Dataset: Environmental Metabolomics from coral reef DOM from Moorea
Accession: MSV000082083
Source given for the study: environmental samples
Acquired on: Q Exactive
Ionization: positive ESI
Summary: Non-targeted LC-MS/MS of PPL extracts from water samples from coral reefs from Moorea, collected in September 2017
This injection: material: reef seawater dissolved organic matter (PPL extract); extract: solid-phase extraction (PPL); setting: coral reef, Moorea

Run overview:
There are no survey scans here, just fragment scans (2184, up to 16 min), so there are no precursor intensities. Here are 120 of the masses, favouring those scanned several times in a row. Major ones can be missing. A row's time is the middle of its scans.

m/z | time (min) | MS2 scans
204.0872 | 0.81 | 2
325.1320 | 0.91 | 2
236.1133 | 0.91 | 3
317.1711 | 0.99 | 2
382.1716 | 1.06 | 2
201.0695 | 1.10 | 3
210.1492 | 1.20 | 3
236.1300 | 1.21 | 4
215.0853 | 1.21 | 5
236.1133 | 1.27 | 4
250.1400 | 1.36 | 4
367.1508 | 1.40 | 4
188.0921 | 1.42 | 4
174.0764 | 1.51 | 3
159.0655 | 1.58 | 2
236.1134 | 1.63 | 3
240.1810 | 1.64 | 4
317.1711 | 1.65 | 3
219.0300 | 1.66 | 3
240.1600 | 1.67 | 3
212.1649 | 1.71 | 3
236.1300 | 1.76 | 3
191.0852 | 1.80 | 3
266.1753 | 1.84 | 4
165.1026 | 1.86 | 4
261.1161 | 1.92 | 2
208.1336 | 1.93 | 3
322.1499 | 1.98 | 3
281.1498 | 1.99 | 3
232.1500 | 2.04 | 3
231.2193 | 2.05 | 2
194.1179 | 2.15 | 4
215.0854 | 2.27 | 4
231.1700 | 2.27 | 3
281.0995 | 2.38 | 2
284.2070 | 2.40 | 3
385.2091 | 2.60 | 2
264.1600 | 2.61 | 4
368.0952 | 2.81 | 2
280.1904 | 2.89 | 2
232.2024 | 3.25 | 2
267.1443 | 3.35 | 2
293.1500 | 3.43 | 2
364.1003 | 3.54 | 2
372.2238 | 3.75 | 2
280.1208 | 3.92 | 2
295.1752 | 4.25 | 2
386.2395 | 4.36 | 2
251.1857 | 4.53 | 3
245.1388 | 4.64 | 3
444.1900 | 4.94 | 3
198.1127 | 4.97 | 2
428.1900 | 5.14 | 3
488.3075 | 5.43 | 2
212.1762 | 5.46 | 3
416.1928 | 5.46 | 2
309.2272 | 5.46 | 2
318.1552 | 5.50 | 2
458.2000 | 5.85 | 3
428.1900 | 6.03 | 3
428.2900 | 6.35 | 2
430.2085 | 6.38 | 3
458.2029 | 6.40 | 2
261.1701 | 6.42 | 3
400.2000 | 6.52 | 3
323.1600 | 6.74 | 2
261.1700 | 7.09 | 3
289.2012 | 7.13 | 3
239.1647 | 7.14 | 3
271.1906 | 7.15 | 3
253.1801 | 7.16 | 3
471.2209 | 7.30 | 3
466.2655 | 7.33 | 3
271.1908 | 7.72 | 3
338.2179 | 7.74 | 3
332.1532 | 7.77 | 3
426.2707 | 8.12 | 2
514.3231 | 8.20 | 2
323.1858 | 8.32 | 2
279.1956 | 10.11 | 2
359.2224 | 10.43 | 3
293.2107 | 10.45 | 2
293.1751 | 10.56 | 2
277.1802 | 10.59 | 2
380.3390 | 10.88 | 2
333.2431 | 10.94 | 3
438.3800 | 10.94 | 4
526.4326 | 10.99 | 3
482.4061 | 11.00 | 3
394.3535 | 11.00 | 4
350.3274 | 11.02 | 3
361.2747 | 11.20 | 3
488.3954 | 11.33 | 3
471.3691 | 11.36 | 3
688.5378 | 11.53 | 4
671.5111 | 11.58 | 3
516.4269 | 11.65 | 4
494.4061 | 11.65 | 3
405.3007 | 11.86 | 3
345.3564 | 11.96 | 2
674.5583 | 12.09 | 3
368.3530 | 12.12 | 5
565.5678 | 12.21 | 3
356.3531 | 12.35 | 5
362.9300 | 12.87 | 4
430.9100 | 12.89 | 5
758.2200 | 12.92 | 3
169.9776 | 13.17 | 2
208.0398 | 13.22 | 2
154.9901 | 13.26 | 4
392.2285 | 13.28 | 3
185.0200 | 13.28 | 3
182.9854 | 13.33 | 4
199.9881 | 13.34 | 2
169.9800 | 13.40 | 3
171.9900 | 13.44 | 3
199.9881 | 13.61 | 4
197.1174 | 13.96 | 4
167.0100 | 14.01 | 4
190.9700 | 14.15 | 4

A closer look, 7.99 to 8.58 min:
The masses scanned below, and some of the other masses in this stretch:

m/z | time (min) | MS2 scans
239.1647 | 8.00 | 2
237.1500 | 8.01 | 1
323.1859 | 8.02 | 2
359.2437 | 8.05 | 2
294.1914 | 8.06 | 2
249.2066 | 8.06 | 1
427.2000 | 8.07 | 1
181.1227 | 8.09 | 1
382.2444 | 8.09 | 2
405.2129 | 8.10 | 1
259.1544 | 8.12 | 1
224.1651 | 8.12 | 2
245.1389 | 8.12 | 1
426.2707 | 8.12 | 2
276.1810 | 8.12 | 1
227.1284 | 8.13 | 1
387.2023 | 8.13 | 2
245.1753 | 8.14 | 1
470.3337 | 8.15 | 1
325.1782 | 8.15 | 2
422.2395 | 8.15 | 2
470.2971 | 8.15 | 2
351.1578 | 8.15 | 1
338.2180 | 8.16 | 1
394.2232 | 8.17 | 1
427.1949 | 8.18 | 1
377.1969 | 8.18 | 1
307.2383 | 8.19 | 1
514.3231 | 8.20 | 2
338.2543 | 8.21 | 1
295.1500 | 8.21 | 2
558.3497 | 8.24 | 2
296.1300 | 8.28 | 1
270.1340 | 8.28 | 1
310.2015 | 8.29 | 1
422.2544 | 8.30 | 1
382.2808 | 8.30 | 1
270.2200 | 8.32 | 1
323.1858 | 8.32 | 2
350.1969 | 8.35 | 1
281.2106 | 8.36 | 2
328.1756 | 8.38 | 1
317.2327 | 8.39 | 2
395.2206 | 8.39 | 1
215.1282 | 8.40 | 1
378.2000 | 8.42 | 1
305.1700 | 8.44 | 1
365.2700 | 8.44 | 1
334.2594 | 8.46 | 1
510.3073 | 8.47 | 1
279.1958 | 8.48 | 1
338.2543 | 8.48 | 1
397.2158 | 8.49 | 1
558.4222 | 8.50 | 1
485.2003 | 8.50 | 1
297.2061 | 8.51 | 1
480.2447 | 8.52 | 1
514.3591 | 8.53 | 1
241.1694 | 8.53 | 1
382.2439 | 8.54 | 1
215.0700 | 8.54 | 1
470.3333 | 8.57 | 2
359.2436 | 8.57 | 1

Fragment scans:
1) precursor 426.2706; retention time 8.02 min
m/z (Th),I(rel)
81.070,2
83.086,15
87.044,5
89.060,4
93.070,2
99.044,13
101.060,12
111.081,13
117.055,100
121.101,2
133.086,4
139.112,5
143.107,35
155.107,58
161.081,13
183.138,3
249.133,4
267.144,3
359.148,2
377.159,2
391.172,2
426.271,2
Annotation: Likely formula C19H36O9 ([M+NH4]+, ion C19H40NO9+). (p = 0.96).
Annotated peaks: 83.086 C6H11+ | 87.044 C4H7O2+ | 89.060 C4H9O2+ | 99.044 C5H7O2+ | 101.060 C5H9O2+ | 111.081 C7H11O+ | 117.055 C5H9O3+ | 139.112 C9H15O+ | 143.107 C8H15O2+ | 155.107 C9H15O2+ | 161.081 C7H13O4+ | 426.271 precursor
Chance of each structure for C19H36O9 [M+NH4]+: COC(=O)CCCCCCOCCOCCOCCOCCOCC(=O)OC (in silico): 0.11 | other: 0.89

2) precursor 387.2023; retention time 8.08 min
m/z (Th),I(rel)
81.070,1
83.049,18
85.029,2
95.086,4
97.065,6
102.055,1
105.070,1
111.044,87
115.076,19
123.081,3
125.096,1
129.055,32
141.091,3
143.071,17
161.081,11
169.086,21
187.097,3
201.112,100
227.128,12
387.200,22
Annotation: Ion formula probably C19H31O8+. (p = 0.85).
Annotated peaks: 83.049 C5H7O+ | 95.086 C7H11+ | 97.065 C6H9O+ | 111.044 C6H7O2+ | 115.076 C6H11O2+ | 129.055 C6H9O3+ | 143.071 C7H11O3+ | 161.081 C7H13O4+ | 169.086 C9H13O3+ | 201.112 C10H17O4+ | 227.128 C12H19O4+ | 387.200 precursor

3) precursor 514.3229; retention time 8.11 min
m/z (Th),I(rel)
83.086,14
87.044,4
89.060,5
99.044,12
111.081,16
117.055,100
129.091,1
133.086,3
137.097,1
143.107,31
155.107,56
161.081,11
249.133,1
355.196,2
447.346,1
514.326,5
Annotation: Likely formula C23H44O11 ([M+NH4]+, ion C23H48NO11+). (p = 0.99).
Annotated peaks: 83.086 C6H11+ | 87.044 C4H7O2+ | 89.060 C4H9O2+ | 99.044 C5H7O2+ | 111.081 C7H11O+ | 117.055 C5H9O3+ | 143.107 C8H15O2+ | 155.107 C9H15O2+ | 161.081 C7H13O4+ | 514.326 precursor

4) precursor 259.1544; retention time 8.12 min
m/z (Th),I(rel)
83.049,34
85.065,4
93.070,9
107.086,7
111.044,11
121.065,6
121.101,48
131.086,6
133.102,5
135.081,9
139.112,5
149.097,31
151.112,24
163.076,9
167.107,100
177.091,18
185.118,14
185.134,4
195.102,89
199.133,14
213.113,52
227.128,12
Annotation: [M+H]+ of C13H22O5; a weak lead is dimethyl 4-oxoundecanedioate, COC(=O)CCCCCCC(=O)CCC(=O)OC or something close to it. (p = 0.50).
Annotated peaks: 83.049 C5H7O+ | 85.065 C5H9O+ | 93.070 C7H9+ | 107.086 C8H11+ | 111.044 C6H7O2+ | 121.065 C8H9O+ | 121.101 C9H13+ | 131.086 C10H11+ | 133.102 C10H13+ | 135.081 C9H11O+ | 139.112 C9H15O+ | 149.097 C10H13O+ | 151.112 C10H15O+ | 163.076 C10H11O2+ | 167.107 C10H15O2+ (C3H8O3 lost) | 177.091 C11H13O2+ | 185.118 C10H17O3+ (C3H6O2 lost) | 195.102 C11H15O3+ | 199.133 C11H19O3+ (C2H4O2 lost) | 213.113 C11H17O4+ (C2H6O lost) | 227.128 C12H19O4+ (CH4O lost)
Chance of each structure for C13H22O5 [M+H]+: dimethyl 4-oxoundecanedioate, COC(=O)CCCCCCC(=O)CCC(=O)OC: 0.14 | other: 0.86

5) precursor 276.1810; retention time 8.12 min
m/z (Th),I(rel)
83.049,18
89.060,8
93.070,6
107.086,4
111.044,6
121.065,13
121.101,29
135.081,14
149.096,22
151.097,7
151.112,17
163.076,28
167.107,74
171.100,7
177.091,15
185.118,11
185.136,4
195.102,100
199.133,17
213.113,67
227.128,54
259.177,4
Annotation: Comes out with scan 4, and together they fit one molecule, C13H22O5, as [M+H]+ there and [M+NH4]+ here. That would make the ion C13H26NO5+.
Annotated peaks: 83.049 C5H7O+ | 89.060 C4H9O2+ | 93.070 C7H9+ | 111.044 C6H7O2+ | 121.065 C8H9O+ | 121.101 C9H13+ | 135.081 C9H11O+ | 149.096 C10H13O+ | 151.097 C6H15O4+ | 151.112 C10H15O+ | 163.076 C10H11O2+ | 167.107 C10H15O2+ | 177.091 C11H13O2+ | 185.118 C10H17O3+ (C3H9NO2 lost) | 195.102 C11H15O3+ | 199.133 C11H19O3+ (C2H7NO2 lost) | 213.113 C11H17O4+ | 227.128 C12H19O4+
Chance of each structure for C13H22O5 [M+NH4]+: dimethyl 4-oxoundecanedioate, COC(=O)CCCCCCC(=O)CCC(=O)OC: 0.43 | dimethyl 6-oxoundecanedioate, COC(=O)CCCCC(=O)CCCCC(=O)OC: 0.09 | dimethyl 5-oxoundecanedioate, COC(=O)CCCCCC(=O)CCCC(=O)OC: 0.06 | dimethyl 2-(4-oxobutyl)heptanedioate, COC(=O)CCCCC(CCCC=O)C(=O)OC: 0.06 | other: 0.36

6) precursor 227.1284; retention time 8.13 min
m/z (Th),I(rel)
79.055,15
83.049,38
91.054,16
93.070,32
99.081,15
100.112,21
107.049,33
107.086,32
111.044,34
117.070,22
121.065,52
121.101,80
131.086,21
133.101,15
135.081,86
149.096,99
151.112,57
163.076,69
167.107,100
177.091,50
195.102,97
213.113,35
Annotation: Likely formula C12H18O4 ([M+H]+, ion C12H19O4+). (p = 0.96).
Annotated peaks: 79.055 C6H7+ | 83.049 C5H7O+ | 91.054 C7H7+ | 93.070 C7H9+ | 99.081 C6H11O+ | 107.049 C7H7O+ | 107.086 C8H11+ | 111.044 C6H7O2+ | 117.070 C9H9+ | 121.065 C8H9O+ | 121.101 C9H13+ | 131.086 C10H11+ | 133.101 C10H13+ (C2H6O4 lost) | 135.081 C9H11O+ (C3H8O3 lost) | 149.096 C10H13O+ (C2H6O3 lost) | 151.112 C10H15O+ (C2H4O3 lost) | 163.076 C10H11O2+ | 167.107 C10H15O2+ (C2H4O2 lost) | 177.091 C11H13O2+ | 195.102 C11H15O3+ (CH4O lost) | 213.113 C11H17O4+ (CH2 lost)

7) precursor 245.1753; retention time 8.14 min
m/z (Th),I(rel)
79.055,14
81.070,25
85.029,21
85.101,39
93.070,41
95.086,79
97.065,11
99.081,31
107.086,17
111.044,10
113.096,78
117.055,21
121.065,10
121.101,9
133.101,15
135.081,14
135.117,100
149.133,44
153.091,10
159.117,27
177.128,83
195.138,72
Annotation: Likely formula C13H24O4 ([M+H]+, ion C13H25O4+). (p = 0.97).
Annotated peaks: 79.055 C6H7+ | 81.070 C6H9+ | 85.029 C4H5O2+ | 85.101 C6H13+ | 93.070 C7H9+ | 95.086 C7H11+ | 97.065 C6H9O+ | 99.081 C6H11O+ | 107.086 C8H11+ | 111.044 C6H7O2+ | 113.096 C7H13O+ | 117.055 C5H9O3+ | 121.065 C8H9O+ | 121.101 C9H13+ | 133.101 C10H13+ | 135.117 C10H15+ | 149.133 C11H17+ | 159.117 C12H15+ | 177.128 C12H17O+ | 195.138 C12H19O2+

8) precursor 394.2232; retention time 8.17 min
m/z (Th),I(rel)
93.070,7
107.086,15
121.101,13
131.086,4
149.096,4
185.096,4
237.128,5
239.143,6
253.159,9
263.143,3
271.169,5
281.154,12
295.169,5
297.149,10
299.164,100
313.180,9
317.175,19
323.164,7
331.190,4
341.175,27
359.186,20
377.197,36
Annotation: Likely formula C21H28O6 ([M+NH4]+, ion C21H32NO6+). (p = 1.00).
Annotated peaks: 93.070 C7H9+ | 107.086 C8H11+ | 121.101 C9H13+ | 185.096 C13H13O+ | 253.159 C18H21O+ | 271.169 C18H23O2+ | 281.154 C19H21O2+ | 295.169 C20H23O2+ | 297.149 C19H21O3+ | 299.164 C19H23O3+ | 313.180 C20H25O3+ | 317.175 C19H25O4+ (C2H7NO2 lost) | 323.164 C21H23O3+ | 331.190 C20H27O4+ (CH5NO2 lost) | 341.175 C21H25O4+ (2 H2O + NH3 lost) | 359.186 C21H27O5+ (H2O + NH3 lost) | 377.197 C21H29O6+ (NH3 lost)

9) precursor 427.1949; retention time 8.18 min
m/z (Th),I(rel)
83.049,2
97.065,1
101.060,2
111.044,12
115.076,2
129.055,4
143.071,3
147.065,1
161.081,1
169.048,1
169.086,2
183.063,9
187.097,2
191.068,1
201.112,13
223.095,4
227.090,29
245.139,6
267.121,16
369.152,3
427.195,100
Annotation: Likely formula C19H32O9 ([M+Na]+, ion C19H32NaO9+). (p = 0.97).
Annotated peaks: 83.049 C5H7O+ | 101.060 C5H9O2+ | 111.044 C6H7O2+ | 115.076 C6H11O2+ | 129.055 C6H9O3+ | 143.071 C7H11O3+ | 169.086 C9H13O3+ | 183.063 C7H12NaO4+ | 187.097 C9H15O4+ | 201.112 C10H17O4+ | 223.095 C10H16NaO4+ | 227.090 C9H16NaO5+ | 245.139 C12H21O5+ | 267.121 C12H20NaO5+ | 369.152 C16H26NaO8+ (C3H6O lost) | 427.195 precursor

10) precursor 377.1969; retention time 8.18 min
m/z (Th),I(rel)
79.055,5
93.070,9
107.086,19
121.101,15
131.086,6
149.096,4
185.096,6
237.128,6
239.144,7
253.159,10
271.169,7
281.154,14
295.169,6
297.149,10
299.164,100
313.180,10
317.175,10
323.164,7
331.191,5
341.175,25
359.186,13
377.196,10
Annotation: Comes out with scan 8, and the two masses fit one molecule, C21H28O6, as [M+NH4]+ there and [M+H]+ here. The ion is then C21H29O6+.
Annotated peaks: 79.055 C6H7+ | 93.070 C7H9+ | 107.086 C8H11+ | 121.101 C9H13+ | 131.086 C10H11+ | 149.096 C10H13O+ | 185.096 C13H13O+ | 239.144 C17H19O+ | 253.159 C18H21O+ | 271.169 C18H23O2+ | 281.154 C19H21O2+ | 295.169 C20H23O2+ | 297.149 C19H21O3+ | 299.164 C19H23O3+ (C2H6O3 lost) | 313.180 C20H25O3+ (CH2O2 + H2O lost) | 317.175 C19H25O4+ (C2H4O2 lost) | 323.164 C21H23O3+ (3 H2O lost) | 331.191 C20H27O4+ (CH2O2 lost) | 341.175 C21H25O4+ (2 H2O lost) | 359.186 C21H27O5+ (H2O lost) | 377.196 precursor

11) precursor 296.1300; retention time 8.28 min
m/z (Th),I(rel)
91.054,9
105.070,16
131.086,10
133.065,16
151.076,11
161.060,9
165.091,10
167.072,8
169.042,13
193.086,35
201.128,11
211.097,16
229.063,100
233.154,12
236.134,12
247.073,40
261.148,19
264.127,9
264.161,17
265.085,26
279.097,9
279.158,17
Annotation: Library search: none. No formula scored well. Small ions: 131.086 C10H11+, 105.070 C8H9+, 91.054 C7H7+.

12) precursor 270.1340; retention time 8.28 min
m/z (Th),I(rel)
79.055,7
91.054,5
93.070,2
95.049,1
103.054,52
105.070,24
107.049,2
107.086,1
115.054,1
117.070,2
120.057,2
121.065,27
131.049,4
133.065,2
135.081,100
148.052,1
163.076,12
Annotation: Composition C13H20NO5+; not identified further. (p = 1.00).
Annotated peaks: 79.055 C6H7+ | 91.054 C7H7+ | 103.054 C8H7+ | 105.070 C8H9+ | 121.065 C8H9O+ | 135.081 C9H11O+ | 163.076 C10H11O2+

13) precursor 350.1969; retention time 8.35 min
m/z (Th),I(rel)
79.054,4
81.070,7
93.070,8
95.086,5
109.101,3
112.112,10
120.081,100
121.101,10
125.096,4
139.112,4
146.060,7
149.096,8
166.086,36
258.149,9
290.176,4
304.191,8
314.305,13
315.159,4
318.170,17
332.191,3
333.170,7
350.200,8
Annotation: Likely formula C19H27NO5 ([M+H]+, ion C19H28NO5+). (p = 0.96).
Annotated peaks: 81.070 C6H9+ | 93.070 C7H9+ | 95.086 C7H11+ | 112.112 C7H14N+ | 120.081 C8H10N+ | 121.101 C9H13+ | 125.096 C8H13O+ | 139.112 C9H15O+ | 146.060 C9H8NO+ | 149.096 C10H13O+ | 166.086 C9H12NO2+ | 258.149 C16H20NO2+ (C3H8O3 lost) | 290.176 C17H24NO3+ (C2H4O2 lost) | 304.191 C18H26NO3+ (CH2O2 lost) | 318.170 C18H24NO4+ (CH4O lost) | 333.170 C19H25O5+ (NH3 lost) | 350.200 precursor
Chance of each structure for C19H27NO5 [M+H]+: O=C(O)CCCCCCCCC(=O)NC(Cc1ccccc1)C(=O)O (in silico): 0.12 | other: 0.88

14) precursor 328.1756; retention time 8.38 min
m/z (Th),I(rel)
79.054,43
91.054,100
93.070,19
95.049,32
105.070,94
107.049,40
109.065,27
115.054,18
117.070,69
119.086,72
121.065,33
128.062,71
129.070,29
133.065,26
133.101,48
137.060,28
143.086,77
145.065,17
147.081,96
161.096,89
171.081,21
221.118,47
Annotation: Likely formula C16H22O6 ([M+NH4]+, ion C16H26NO6+). (p = 0.97).
Annotated peaks: 79.054 C6H7+ | 91.054 C7H7+ | 93.070 C7H9+ | 95.049 C6H7O+ | 105.070 C8H9+ | 107.049 C7H7O+ | 109.065 C7H9O+ | 115.054 C9H7+ | 117.070 C9H9+ | 119.086 C9H11+ | 121.065 C8H9O+ | 128.062 C10H8+• | 129.070 C10H9+ | 133.065 C9H9O+ | 133.101 C10H13+ | 137.060 C8H9O2+ | 143.086 C11H11+ | 145.065 C10H9O+ | 147.081 C10H11O+ | 161.096 C11H13O+ | 171.081 C12H11O+ | 221.118 C13H17O3+

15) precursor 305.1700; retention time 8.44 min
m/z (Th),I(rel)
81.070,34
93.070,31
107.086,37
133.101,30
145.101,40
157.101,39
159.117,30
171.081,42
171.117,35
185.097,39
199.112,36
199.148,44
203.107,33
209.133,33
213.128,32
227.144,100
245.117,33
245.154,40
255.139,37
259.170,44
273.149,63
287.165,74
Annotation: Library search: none. No formula scored well. Small ions: 171.117 C13H15+, 159.117 C12H15+, 157.101 C12H13+, 145.101 C11H13+, 133.101 C10H13+, 107.086 C8H11+, 93.070 C7H9+, 81.070 C6H9+.

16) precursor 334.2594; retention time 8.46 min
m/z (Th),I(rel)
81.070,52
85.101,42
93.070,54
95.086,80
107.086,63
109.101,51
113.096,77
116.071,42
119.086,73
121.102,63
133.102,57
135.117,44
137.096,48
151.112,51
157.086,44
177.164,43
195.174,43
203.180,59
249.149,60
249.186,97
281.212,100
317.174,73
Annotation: Ion formula probably C17H36NO5+. (p = 0.84).
Annotated peaks: 81.070 C6H9+ | 85.101 C6H13+ | 93.070 C7H9+ | 95.086 C7H11+ | 107.086 C8H11+ | 109.101 C8H13+ | 113.096 C7H13O+ | 119.086 C9H11+ | 121.102 C9H13+ | 133.102 C10H13+ | 135.117 C10H15+ | 137.096 C9H13O+ | 151.112 C10H15O+ | 157.086 C8H13O3+ | 177.164 C13H21+ | 203.180 C15H23+ | 249.186 C16H25O2+ | 281.212 C17H29O3+ (2 H2O + NH3 lost)

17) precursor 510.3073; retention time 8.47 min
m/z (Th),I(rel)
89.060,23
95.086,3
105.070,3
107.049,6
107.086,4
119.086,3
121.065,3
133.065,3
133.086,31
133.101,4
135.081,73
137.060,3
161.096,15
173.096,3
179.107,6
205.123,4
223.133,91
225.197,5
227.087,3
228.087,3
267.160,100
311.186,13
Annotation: Likely formula C27H40O8 ([M+NH4]+, ion C27H44NO8+). (p = 0.97). Class: Benzene and substituted derivatives.
Annotated peaks: 107.049 C7H7O+ | 135.081 C9H11O+ | 161.096 C11H13O+ | 179.107 C11H15O2+ | 223.133 C13H19O3+ | 267.160 C15H23O4+ | 311.186 C17H27O5+
Chance of each structure for C27H40O8 [M+NH4]+: CC(C)(c1ccc(OCCOCCOCCO)cc1)c1ccc(OCCOCCOCCO)cc1: 0.25 | CC(C)(c1ccc(OCCOCCO)cc1)c1ccc(OCCOCCOCCOCCO)cc1 (in silico): 0.08 | CCC(c1ccc(OCCOCCOCCO)cc1)c1ccc(OCCOCCOCCO)cc1: 0.04 | other: 0.63

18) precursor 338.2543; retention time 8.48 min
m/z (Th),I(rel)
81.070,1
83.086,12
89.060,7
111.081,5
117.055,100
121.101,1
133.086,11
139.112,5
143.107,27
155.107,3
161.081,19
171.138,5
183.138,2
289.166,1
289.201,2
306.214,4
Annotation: Likely formula C16H32O6 ([M+NH4]+, ion C16H36NO6+). (p = 0.85).
Annotated peaks: 83.086 C6H11+ | 89.060 C4H9O2+ | 111.081 C7H11O+ | 117.055 C5H9O3+ | 133.086 C6H13O3+ | 139.112 C9H15O+ | 143.107 C8H15O2+ | 161.081 C7H13O4+ | 171.138 C10H19O2+

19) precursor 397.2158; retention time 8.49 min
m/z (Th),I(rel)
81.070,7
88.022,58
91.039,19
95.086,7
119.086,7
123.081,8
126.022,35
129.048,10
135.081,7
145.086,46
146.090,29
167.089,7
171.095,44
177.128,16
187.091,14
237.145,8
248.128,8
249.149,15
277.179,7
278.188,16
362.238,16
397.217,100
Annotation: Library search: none. Tentative formulas, best first: C20H33N2O4S+, score 0.43. Small ions: 145.086 C7H13O3+, 135.081 C9H11O+, 123.081 C8H11O+, 119.086 C9H11+, 95.086 C7H11+, 91.039 C3H7O3+, 81.070 C6H9+.

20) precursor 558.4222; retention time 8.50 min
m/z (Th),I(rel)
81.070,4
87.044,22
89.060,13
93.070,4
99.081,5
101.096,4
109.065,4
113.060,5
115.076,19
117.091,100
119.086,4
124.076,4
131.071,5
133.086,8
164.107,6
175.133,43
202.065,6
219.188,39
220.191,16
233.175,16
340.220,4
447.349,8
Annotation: [M+NH4]+ of C27H56O10; a weak lead is PPG (9), CC(O)COC(C)COC(C)COC(C)COC(C)COC(C)COC(C)COC(C)COC(C)CO or something close to it. (p = 0.57).
Annotated peaks: 87.044 C4H7O2+ | 89.060 C4H9O2+ | 99.081 C6H11O+ | 101.096 C6H13O+ | 109.065 C7H9O+ | 113.060 C6H9O2+ | 115.076 C6H11O2+ | 117.091 C6H13O2+ | 119.086 C9H11+ | 131.071 C6H11O3+ | 133.086 C6H13O3+ | 164.107 C10H14NO+ | 175.133 C9H19O3+ | 233.175 C12H25O4+
Chance of each structure for C27H56O10 [M+NH4]+: PPG (9), CC(O)COC(C)COC(C)COC(C)COC(C)COC(C)COC(C)COC(C)COC(C)CO: 0.34 | other: 0.66

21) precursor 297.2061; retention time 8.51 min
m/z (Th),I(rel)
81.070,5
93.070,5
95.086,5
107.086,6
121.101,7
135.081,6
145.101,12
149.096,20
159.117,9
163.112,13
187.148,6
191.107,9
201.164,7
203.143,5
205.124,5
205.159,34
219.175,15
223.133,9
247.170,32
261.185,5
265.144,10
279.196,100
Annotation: Composition C17H29O4+; not identified further. (p = 1.00).
Annotated peaks: 81.070 C6H9+ | 93.070 C7H9+ | 95.086 C7H11+ | 107.086 C8H11+ | 121.101 C9H13+ | 135.081 C9H11O+ | 145.101 C11H13+ | 149.096 C10H13O+ | 159.117 C12H15+ | 163.112 C11H15O+ | 187.148 C14H19+ | 201.164 C15H21+ | 203.143 C14H19O+ | 205.159 C14H21O+ (C3H8O3 lost) | 219.175 C15H23O+ (C2H6O3 lost) | 223.133 C13H19O3+ (C4H10O lost) | 247.170 C16H23O2+ | 261.185 C17H25O2+ (2 H2O lost) | 279.196 C17H27O3+ (H2O lost)

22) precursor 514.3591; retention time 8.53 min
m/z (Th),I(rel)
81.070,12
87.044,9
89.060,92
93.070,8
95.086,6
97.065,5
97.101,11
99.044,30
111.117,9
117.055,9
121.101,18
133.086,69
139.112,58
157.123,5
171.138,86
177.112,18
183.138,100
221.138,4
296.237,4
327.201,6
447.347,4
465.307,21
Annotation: Likely formula C24H48O10 ([M+NH4]+, ion C24H52NO10+). (p = 0.99). Class: Fatty Acyls.
Annotated peaks: 81.070 C6H9+ | 87.044 C4H7O2+ | 89.060 C4H9O2+ | 93.070 C7H9+ | 95.086 C7H11+ | 97.065 C6H9O+ | 97.101 C7H13+ | 99.044 C5H7O2+ | 111.117 C8H15+ | 117.055 C5H9O3+ | 121.101 C9H13+ | 133.086 C6H13O3+ | 139.112 C9H15O+ | 157.123 C9H17O2+ | 171.138 C10H19O2+ | 177.112 C8H17O4+ | 183.138 C11H19O2+ | 221.138 C10H21O5+ | 327.201 C14H31O8+ | 465.307 C23H45O9+
Chance of each structure for C24H48O10 [M+NH4]+: COC(=O)CCCCCCCCOCCOCCOCCOCCOCCOCCOCCO (in silico): 0.10 | other: 0.90

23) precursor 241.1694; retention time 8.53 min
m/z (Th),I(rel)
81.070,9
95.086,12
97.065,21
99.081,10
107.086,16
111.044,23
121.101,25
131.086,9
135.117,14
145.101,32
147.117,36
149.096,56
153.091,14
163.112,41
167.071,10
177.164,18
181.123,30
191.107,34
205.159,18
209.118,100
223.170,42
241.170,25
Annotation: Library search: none. No formula scored well. Small ions: 147.117 C11H15+, 145.101 C11H13+, 135.117 C10H15+, 131.086 C10H11+, 121.101 C9H13+, 107.086 C8H11+, 95.086 C7H11+, 81.070 C6H9+.

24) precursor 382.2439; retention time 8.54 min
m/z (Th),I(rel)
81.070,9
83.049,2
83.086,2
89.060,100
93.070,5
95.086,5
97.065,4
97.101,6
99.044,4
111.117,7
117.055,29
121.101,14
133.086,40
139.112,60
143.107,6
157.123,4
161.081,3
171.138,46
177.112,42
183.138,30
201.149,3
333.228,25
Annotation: Likely formula C17H32O8 ([M+NH4]+, ion C17H36NO8+). This scan alone may not settle the call. (p = 0.87).
Annotated peaks: 81.070 C6H9+ | 89.060 C4H9O2+ | 93.070 C7H9+ | 95.086 C7H11+ | 97.065 C6H9O+ | 97.101 C7H13+ | 99.044 C5H7O2+ | 111.117 C8H15+ | 117.055 C5H9O3+ | 121.101 C9H13+ | 133.086 C6H13O3+ | 139.112 C9H15O+ | 143.107 C8H15O2+ | 171.138 C10H19O2+ | 177.112 C8H17O4+ | 183.138 C11H19O2+

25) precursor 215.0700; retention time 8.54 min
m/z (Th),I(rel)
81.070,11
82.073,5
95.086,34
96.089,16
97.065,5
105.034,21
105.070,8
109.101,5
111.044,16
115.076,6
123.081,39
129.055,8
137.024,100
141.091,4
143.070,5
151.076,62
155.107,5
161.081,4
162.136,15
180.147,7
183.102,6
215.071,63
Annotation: Likely formula C13H10O3 ([M+H]+, ion C13H11O3+).

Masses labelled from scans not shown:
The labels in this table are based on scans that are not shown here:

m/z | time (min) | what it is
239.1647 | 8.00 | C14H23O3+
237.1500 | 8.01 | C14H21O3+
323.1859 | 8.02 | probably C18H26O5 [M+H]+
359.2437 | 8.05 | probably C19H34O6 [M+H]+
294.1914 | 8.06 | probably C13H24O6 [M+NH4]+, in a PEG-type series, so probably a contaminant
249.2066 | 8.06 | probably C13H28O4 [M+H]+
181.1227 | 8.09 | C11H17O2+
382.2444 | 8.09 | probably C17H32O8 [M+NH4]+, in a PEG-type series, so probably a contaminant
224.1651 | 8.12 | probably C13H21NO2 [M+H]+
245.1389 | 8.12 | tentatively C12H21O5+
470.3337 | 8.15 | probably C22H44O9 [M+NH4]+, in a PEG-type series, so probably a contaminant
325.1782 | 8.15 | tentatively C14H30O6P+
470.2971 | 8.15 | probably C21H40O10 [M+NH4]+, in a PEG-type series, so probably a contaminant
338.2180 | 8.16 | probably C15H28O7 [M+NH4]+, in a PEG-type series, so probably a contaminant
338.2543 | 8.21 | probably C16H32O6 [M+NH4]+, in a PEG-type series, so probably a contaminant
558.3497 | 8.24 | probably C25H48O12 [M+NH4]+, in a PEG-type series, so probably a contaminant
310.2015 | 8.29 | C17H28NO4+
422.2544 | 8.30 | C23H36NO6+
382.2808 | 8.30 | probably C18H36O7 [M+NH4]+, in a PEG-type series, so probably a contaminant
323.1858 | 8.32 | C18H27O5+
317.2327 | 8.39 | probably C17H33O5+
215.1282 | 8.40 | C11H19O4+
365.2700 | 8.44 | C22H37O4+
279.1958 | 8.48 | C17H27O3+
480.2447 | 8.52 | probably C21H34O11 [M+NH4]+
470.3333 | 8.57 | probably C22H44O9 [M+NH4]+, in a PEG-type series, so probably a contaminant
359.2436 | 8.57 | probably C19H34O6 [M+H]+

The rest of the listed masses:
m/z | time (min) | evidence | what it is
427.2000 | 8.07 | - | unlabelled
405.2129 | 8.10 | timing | probably [M+H]+ of the molecule that gives 427.1949 (C19H32O9)
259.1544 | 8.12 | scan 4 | tentatively dimethyl 4-oxoundecanedioate or an isomer, C13H22O5 [M+H]+
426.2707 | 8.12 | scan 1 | probably C19H36O9 [M+NH4]+, in a PEG-type series, so probably a contaminant
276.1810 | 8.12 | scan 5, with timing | probably [M+NH4]+ of the molecule that gives 259.1544 (tentatively dimethyl 4-oxoundecanedioate or an isomer)
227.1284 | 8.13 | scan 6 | probably C12H18O4 [M+H]+
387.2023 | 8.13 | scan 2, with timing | probably [M+H-H2O]+ of the molecule that gives 427.1949 (C19H32O9)
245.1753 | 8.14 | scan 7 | probably C13H24O4 [M+H]+
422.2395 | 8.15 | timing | probably [M+NH4]+ of the molecule that gives 427.1949 (C19H32O9)
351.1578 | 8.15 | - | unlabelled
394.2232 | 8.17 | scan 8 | probably C21H28O6 [M+NH4]+
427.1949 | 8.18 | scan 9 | probably C19H32O9 [M+Na]+
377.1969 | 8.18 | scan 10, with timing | probably [M+H]+ of the molecule that gives 394.2232 (C21H28O6)
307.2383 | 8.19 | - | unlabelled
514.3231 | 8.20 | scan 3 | probably C23H44O11 [M+NH4]+, in a PEG-type series, so probably a contaminant
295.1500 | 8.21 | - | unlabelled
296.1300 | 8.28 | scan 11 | unlabelled
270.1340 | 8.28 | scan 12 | C13H20NO5+
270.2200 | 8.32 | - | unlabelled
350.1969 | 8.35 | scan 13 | probably C19H27NO5 [M+H]+
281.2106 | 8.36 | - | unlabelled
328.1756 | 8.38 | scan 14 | probably C16H22O6 [M+NH4]+
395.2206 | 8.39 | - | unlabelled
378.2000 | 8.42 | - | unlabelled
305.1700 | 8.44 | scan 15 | unlabelled
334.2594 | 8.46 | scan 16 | tentatively C17H36NO5+
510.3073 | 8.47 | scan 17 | probably C27H40O8 [M+NH4]+
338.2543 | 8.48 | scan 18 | probably C16H32O6 [M+NH4]+, in a PEG-type series, so probably a contaminant
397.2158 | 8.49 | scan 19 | unlabelled
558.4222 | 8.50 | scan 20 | tentatively PPG (9) or an isomer, C27H56O10 [M+NH4]+, usually a lab contaminant
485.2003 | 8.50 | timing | probably [M+Na]+ of the molecule that gives 480.2447 (C21H34O11)
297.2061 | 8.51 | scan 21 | C17H29O4+
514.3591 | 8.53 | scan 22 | probably C24H48O10 [M+NH4]+, in a PEG-type series, so probably a contaminant
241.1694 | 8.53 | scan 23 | unlabelled
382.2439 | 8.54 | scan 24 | probably C17H32O8 [M+NH4]+
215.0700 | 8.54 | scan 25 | probably C13H10O3 [M+H]+

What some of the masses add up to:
- At 8.12 min, 2 masses probably come from one molecule, tentatively dimethyl 4-oxoundecanedioate or an isomer (C13H22O5): 259.1544 [M+H]+ and 276.1810 [M+NH4]+.
- At 8.17 min, 2 masses probably come from one molecule, C21H28O6: 394.2232 [M+NH4]+ and 377.1969 [M+H]+.
- At 8.18 min, 4 masses probably come from one molecule, C19H32O9: 427.1949 [M+Na]+, 405.2129 [M+H]+, 422.2395 [M+NH4]+ and 387.2023 [M+H-H2O]+.
- At 8.52 min, 2 masses probably come from one molecule, C21H34O11: 480.2447 [M+NH4]+ and 485.2003 [M+Na]+.